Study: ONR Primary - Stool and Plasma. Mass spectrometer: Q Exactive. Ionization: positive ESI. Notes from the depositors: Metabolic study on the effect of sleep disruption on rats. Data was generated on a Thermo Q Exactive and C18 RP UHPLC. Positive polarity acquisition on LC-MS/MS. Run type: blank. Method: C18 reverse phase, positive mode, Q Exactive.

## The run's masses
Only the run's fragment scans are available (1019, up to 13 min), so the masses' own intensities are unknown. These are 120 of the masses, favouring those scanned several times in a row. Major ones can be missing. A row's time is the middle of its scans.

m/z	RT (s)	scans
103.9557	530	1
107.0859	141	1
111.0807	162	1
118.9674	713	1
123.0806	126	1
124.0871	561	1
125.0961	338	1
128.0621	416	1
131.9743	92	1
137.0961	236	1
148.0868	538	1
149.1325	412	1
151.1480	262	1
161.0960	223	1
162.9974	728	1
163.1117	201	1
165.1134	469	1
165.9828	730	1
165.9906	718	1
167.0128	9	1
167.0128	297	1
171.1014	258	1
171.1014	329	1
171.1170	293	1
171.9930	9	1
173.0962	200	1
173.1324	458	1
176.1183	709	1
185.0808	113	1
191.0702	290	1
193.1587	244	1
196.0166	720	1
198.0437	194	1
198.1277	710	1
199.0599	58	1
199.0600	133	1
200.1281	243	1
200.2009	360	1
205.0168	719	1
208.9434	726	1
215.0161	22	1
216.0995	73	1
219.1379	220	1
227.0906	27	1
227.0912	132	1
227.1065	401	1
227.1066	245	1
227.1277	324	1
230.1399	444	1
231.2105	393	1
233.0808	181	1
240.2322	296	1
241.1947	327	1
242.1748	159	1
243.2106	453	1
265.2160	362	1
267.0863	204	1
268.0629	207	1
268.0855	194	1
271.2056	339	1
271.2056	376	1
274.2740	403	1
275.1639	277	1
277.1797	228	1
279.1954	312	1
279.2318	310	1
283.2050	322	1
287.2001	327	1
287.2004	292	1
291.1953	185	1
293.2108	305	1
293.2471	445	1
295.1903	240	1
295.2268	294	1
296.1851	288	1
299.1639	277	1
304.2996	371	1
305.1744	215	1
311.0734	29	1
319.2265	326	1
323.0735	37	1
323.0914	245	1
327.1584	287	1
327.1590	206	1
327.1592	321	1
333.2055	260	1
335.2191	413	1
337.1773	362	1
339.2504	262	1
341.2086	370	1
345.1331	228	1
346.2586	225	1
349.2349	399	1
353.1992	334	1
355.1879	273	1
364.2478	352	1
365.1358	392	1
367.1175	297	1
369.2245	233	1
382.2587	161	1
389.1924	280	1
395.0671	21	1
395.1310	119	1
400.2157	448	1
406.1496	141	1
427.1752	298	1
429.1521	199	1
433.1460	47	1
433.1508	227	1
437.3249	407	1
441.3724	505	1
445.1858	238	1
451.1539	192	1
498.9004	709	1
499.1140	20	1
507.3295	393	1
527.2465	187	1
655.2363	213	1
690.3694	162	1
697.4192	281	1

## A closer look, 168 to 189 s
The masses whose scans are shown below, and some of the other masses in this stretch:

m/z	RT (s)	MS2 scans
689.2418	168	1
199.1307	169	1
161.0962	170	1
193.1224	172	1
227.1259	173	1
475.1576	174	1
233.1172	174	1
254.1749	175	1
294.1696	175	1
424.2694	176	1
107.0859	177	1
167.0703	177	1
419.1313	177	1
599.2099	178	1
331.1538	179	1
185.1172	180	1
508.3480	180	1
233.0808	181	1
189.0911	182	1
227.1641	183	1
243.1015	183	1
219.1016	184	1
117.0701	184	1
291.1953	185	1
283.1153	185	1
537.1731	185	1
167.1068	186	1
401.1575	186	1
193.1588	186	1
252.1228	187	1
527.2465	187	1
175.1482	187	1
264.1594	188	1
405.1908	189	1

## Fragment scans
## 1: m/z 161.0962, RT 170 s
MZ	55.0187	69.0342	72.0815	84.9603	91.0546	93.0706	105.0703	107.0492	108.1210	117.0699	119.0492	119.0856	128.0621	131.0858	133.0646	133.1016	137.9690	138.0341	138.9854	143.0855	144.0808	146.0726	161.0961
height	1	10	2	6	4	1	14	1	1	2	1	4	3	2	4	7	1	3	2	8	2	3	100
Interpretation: Ion formula C11H13O+; adduct and structure open. Estimated probability 1.00.
Annotated peaks:
m/z 55.0187 C3H3O+
m/z 69.0342 C4H5O+
m/z 91.0546 C7H7+
m/z 93.0706 C7H9+
m/z 105.0703 C8H9+
m/z 107.0492 C7H7O+
m/z 117.0699 C9H9+
m/z 119.0492 C8H7O+
m/z 119.0856 C9H11+
m/z 128.0621 C10H8+•
m/z 131.0858 C10H11+
m/z 133.0646 C9H9O+
m/z 133.1016 C10H13+
m/z 143.0855 C11H11+
m/z 146.0726 C10H10O+•
m/z 161.0961 precursor

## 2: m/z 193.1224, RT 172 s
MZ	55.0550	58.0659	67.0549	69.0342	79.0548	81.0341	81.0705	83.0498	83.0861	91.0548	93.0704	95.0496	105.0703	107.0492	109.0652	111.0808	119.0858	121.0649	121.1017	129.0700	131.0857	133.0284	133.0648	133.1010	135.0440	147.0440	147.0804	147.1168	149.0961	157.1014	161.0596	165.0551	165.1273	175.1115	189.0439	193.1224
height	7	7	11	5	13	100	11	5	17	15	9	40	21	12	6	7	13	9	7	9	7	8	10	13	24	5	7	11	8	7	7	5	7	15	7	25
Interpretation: Ion formula C12H17O2+; adduct and structure open. Estimated probability 1.00.
Annotated peaks:
m/z 55.0550 C4H7+
m/z 67.0549 C5H7+
m/z 69.0342 C4H5O+
m/z 79.0548 C6H7+
m/z 81.0341 C5H5O+
m/z 81.0705 C6H9+
m/z 83.0498 C5H7O+
m/z 83.0861 C6H11+
m/z 91.0548 C7H7+
m/z 93.0704 C7H9+
m/z 95.0496 C6H7O+
m/z 105.0703 C8H9+
m/z 107.0492 C7H7O+
m/z 109.0652 C7H9O+
m/z 111.0808 C7H11O+
m/z 119.0858 C9H11+
m/z 121.0649 C8H9O+
m/z 121.1017 C9H13+
m/z 129.0700 C10H9+
m/z 131.0857 C10H11+
m/z 133.0648 C9H9O+
m/z 133.1010 C10H13+
m/z 135.0440 C8H7O2+
m/z 147.0804 C10H11O+
m/z 147.1168 C11H15+
m/z 149.0961 C10H13O+
m/z 157.1014 C12H13+
m/z 165.1273 C11H17O+
m/z 175.1115 C12H15O+
m/z 193.1224 precursor

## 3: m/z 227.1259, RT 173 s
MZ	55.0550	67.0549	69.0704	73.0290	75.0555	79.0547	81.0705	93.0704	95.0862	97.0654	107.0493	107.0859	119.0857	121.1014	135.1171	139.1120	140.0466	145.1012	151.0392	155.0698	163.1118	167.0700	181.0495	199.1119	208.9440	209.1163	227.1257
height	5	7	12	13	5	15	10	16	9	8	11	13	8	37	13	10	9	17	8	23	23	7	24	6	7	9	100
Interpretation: Mass differences fit H2O to 209.1163. Fragments with one fitting formula: 163.1118 C11H15O+, 119.0857 C9H11+, 75.0555 C2H7N2O+, 73.0290 C3H5O2+, 69.0704 C5H9+.

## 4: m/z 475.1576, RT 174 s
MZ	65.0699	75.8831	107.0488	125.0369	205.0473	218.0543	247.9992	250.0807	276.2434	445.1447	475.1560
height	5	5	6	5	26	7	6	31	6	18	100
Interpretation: Ion C22H28NaO10+, likely [M+Na]+ of C22H28O10; structure open. This scan alone may not settle the call. Estimated probability 0.91.
Ranked candidates for C22H28O10 [M+Na]+:
COc1cc(C(O)C(CO)Oc2c(OC)cc(C(=O)CCO)cc2OC)cc(OC)c1O (in silico) 0.10
COc1cc(C(O)C(CO)Oc2c(OC)cc(C3OC3CO)cc2OC)cc(OC)c1O (in silico) 0.03
not listed 0.87
Annotated peaks:
m/z 107.0488 C7H7O+
m/z 205.0473 C9H10NaO4+
m/z 250.0807 C11H15NaO5+•
m/z 475.1560 precursor

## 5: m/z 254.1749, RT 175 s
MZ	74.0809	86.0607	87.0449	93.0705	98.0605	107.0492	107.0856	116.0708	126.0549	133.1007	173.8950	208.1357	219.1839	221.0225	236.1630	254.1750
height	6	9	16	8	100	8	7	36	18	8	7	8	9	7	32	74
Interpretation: Ion formula C14H24NO3+; adduct and structure open. Estimated probability 0.99.
Annotated peaks:
m/z 86.0607 C4H8NO+
m/z 87.0449 C4H7O2+
m/z 93.0705 C7H9+
m/z 98.0605 C5H8NO+
m/z 107.0492 C7H7O+
m/z 107.0856 C8H11+
m/z 116.0708 C5H10NO2+
m/z 126.0549 C6H8NO2+
m/z 133.1007 C10H13+
m/z 254.1750 precursor

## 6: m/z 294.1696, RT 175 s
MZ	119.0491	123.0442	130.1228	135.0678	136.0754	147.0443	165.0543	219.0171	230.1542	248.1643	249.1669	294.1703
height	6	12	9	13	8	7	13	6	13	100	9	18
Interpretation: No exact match. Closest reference: a known compound, CC(CO)NC(Cc1ccc(O)cc1)C(=O)O ([M+H]+ 240.1230), shifted by +54.0470 (+C4H6). 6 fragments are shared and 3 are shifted. That gives C16H23NO4 ([M+H]+).
Annotated peaks:
m/z 119.0491 C8H7O+
m/z 123.0442 C7H7O2+
m/z 130.1228 C7H16NO+
m/z 135.0678 C8H9NO+•
m/z 136.0754 C8H10NO+
m/z 147.0443 C9H7O2+
m/z 165.0543 C9H9O3+
m/z 230.1542 C15H20NO+
m/z 248.1643 C15H22NO2+
m/z 294.1703 precursor

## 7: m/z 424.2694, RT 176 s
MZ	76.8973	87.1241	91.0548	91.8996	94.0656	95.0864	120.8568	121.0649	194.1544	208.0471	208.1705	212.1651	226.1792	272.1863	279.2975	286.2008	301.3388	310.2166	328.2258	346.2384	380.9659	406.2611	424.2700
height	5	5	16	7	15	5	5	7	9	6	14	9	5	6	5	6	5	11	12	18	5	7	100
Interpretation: Ion C23H38NO6+, likely [M+H]+ of C23H37NO6; structure open. Estimated probability 0.91.
Annotated peaks:
m/z 91.0548 C7H7+
m/z 94.0656 C6H8N+
m/z 95.0864 C7H11+
m/z 121.0649 C8H9O+
m/z 194.1544 C12H20NO+
m/z 208.1705 C13H22NO+
m/z 212.1651 C12H22NO2+
m/z 272.1863 C14H26NO4+
m/z 310.2166 C21H28NO+
m/z 346.2384 C21H32NO3+
m/z 424.2700 precursor

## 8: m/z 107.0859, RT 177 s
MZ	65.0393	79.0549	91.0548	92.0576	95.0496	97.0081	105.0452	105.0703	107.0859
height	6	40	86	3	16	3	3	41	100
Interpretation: Ion formula C8H11+; adduct and structure open. Estimated probability 1.00.
Ranked candidates for C8H12O [M+H-H2O]+:
2,5-dimethylcyclohexa-2,4-dien-1-ol, CC1=CC=C(C)C(O)C1 0.07
1,5-dimethylcyclohexa-2,4-dien-1-ol, CC1=CC=CC(C)(O)C1 0.06
1,4-dimethylcyclohexa-2,4-dien-1-ol, CC1=CCC(C)(O)C=C1 0.05
not listed 0.82
Annotated peaks:
m/z 65.0393 C5H5+
m/z 79.0549 C6H7+
m/z 91.0548 C7H7+
m/z 107.0859 precursor

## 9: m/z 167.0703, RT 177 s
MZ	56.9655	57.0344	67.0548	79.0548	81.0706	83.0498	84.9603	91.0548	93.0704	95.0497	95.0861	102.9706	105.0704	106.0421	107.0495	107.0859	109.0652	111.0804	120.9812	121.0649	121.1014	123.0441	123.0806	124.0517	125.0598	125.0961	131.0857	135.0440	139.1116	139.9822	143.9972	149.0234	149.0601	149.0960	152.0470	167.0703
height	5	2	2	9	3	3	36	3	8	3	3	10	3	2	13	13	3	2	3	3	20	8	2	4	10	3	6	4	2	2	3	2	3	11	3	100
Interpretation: Ion formula C9H11O3+; adduct and structure open.

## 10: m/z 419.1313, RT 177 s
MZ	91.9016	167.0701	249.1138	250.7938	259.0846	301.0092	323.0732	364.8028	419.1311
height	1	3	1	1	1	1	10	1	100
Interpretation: Unknown.

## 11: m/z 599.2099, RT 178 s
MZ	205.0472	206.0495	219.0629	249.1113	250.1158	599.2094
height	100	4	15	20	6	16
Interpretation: Ion C29H36NaO12+, likely [M+Na]+ of C29H36O12; structure open. Estimated probability 0.99.
Annotated peaks:
m/z 205.0472 C9H10NaO4+
m/z 219.0629 C10H12NaO4+
m/z 599.2094 precursor

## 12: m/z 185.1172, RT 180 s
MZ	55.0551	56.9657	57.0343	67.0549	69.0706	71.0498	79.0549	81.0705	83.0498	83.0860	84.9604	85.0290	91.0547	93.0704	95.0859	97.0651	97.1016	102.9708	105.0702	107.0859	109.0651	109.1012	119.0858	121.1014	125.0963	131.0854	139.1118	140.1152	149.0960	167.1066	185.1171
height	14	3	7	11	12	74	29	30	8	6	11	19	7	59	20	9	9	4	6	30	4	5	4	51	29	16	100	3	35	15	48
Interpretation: Ion C10H17O3+, likely [M+H]+ of C10H16O3; structure open. Estimated probability 0.75.
Annotated peaks:
m/z 55.0551 C4H7+
m/z 57.0343 C3H5O+
m/z 67.0549 C5H7+
m/z 69.0706 C5H9+
m/z 71.0498 C4H7O+
m/z 79.0549 C6H7+
m/z 81.0705 C6H9+
m/z 83.0498 C5H7O+
m/z 83.0860 C6H11+
m/z 85.0290 C4H5O2+
m/z 91.0547 C7H7+
m/z 93.0704 C7H9+
m/z 95.0859 C7H11+
m/z 97.0651 C6H9O+
m/z 97.1016 C7H13+
m/z 105.0702 C8H9+
m/z 107.0859 C8H11+
m/z 109.0651 C7H9O+
m/z 109.1012 C8H13+
m/z 121.1014 C9H13+
m/z 125.0963 C8H13O+
m/z 131.0854 C10H11+
m/z 139.1118 C9H15O+
m/z 149.0960 C10H13O+
m/z 167.1066 C10H15O2+
m/z 185.1171 precursor

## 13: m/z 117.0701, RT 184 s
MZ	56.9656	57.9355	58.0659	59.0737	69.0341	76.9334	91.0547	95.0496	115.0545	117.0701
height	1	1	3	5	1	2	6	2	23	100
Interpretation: Ion formula C9H9+; adduct and structure open.

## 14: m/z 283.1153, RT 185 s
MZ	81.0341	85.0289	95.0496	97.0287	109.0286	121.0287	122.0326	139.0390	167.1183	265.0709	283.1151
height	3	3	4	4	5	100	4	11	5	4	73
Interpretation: Ion C12H20NaO6+, likely [M+Na]+ of C12H20O6; structure open. This scan alone may not settle the call. Estimated probability 0.77.
Annotated peaks:
m/z 97.0287 C5H5O2+
m/z 109.0286 C6H5O2+
m/z 121.0287 C7H5O2+
m/z 139.0390 C7H7O3+
m/z 283.1151 precursor

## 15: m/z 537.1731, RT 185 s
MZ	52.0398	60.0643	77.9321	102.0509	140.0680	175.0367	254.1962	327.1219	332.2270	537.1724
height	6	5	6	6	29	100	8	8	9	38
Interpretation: Ion C27H30NaO10+, likely [M+Na]+ of C27H30O10; structure open. Another ion of the same compound would help confirm this. Estimated probability 0.75.
Annotated peaks:
m/z 175.0367 C8H8NaO3+
m/z 327.1219 C17H20NaO5+
m/z 537.1724 precursor

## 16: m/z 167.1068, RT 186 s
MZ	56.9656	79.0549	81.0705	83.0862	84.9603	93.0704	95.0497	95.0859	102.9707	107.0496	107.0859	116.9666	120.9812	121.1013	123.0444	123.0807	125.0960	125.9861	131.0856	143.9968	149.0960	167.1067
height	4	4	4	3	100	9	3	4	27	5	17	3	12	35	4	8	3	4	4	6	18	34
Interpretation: Ion formula C10H15O2+; adduct and structure open.

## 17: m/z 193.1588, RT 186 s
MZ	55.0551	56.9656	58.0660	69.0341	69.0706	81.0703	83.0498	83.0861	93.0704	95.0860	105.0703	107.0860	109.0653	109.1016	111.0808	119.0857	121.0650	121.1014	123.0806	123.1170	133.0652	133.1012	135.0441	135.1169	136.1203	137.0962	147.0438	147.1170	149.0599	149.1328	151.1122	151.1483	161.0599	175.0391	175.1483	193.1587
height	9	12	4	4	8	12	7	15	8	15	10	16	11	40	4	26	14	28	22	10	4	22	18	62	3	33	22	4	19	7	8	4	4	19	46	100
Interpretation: Ion C13H21O+, likely [M+H]+ of C13H20O; structure open. Estimated probability 0.85.
Annotated peaks:
m/z 55.0551 C4H7+
m/z 69.0341 C4H5O+
m/z 69.0706 C5H9+
m/z 81.0703 C6H9+
m/z 83.0498 C5H7O+
m/z 83.0861 C6H11+
m/z 93.0704 C7H9+
m/z 95.0860 C7H11+
m/z 105.0703 C8H9+
m/z 107.0860 C8H11+
m/z 109.0653 C7H9O+
m/z 109.1016 C8H13+
m/z 111.0808 C7H11O+
m/z 119.0857 C9H11+
m/z 121.0650 C8H9O+
m/z 121.1014 C9H13+
m/z 123.0806 C8H11O+
m/z 123.1170 C9H15+
m/z 133.1012 C10H13+
m/z 135.1169 C10H15+
m/z 137.0962 C9H13O+
m/z 147.1170 C11H15+
m/z 149.1328 C11H17+
m/z 151.1122 C10H15O+
m/z 151.1483 C11H19+
m/z 175.1483 C13H19+
m/z 193.1587 precursor

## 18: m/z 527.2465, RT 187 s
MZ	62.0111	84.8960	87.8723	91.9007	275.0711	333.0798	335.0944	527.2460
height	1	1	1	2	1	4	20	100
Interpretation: Ion C24H40NaO11+, likely [M+Na]+ of C24H40O11; structure open.

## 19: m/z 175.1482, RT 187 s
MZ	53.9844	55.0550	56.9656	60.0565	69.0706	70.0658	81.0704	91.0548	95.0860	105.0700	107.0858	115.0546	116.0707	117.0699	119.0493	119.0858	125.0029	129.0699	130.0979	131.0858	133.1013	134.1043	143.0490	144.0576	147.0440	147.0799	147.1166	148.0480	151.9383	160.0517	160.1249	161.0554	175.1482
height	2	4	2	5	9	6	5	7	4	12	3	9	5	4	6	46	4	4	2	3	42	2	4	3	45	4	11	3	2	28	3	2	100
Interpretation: Appears at about the same time as scan 17, and together they fit one molecule, C13H20O, as [M+H]+ there and [M+H-H2O]+ here. From this scan alone: Mass differences fit C2H4 to 147.1166, C3H6 to 133.1013, C4H8 to 119.0858. Fragments with one fitting formula: 133.1013 C10H13+, 131.0858 C10H11+, 119.0858 C9H11+, 117.0699 C9H9+, 107.0858 C8H11+, 105.0700 C8H9+, 95.0860 C7H11+, 91.0548 C7H7+, 81.0704 C6H9+, 69.0706 C5H9+. Possible markers: 91.0548 (benzyl or tropylium).

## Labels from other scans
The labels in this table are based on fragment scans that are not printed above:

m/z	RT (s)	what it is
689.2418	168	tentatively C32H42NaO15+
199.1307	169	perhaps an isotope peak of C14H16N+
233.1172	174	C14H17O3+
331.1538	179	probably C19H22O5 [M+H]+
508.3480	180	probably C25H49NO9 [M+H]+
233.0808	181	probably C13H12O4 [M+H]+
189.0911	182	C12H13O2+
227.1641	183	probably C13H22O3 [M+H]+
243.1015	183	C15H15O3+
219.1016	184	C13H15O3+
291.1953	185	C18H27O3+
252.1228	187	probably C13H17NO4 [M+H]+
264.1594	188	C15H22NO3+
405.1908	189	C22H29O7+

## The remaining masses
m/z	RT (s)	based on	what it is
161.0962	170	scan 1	C11H13O+
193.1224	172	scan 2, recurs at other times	C12H17O2+ (perhaps background, or a peak's tail)
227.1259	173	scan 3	unlabelled
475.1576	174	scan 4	probably C22H28O10 [M+Na]+
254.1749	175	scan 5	C14H24NO3+
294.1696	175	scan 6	probably C16H23NO4 [M+H]+
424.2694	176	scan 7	probably C23H37NO6 [M+H]+
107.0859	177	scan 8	C8H11+
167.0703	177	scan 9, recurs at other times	probably C9H11O3+ (perhaps background, or a peak's tail)
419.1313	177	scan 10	unlabelled
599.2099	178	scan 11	probably C29H36O12 [M+Na]+
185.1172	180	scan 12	probably C10H16O3 [M+H]+
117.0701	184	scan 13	probably C9H9+
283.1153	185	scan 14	probably C12H20O6 [M+Na]+
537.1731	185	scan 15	probably C27H30O10 [M+Na]+
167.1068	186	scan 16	probably C10H15O2+
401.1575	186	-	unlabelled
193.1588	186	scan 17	probably C13H20O [M+H]+
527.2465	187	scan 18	probably C24H40O11 [M+Na]+
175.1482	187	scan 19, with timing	probably [M+H-H2O]+ of the molecule that gives 193.1588 (C13H20O)

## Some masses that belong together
- At 186 s, 2 masses probably come from one molecule, C13H20O: 193.1588 [M+H]+ and 175.1482 [M+H-H2O]+.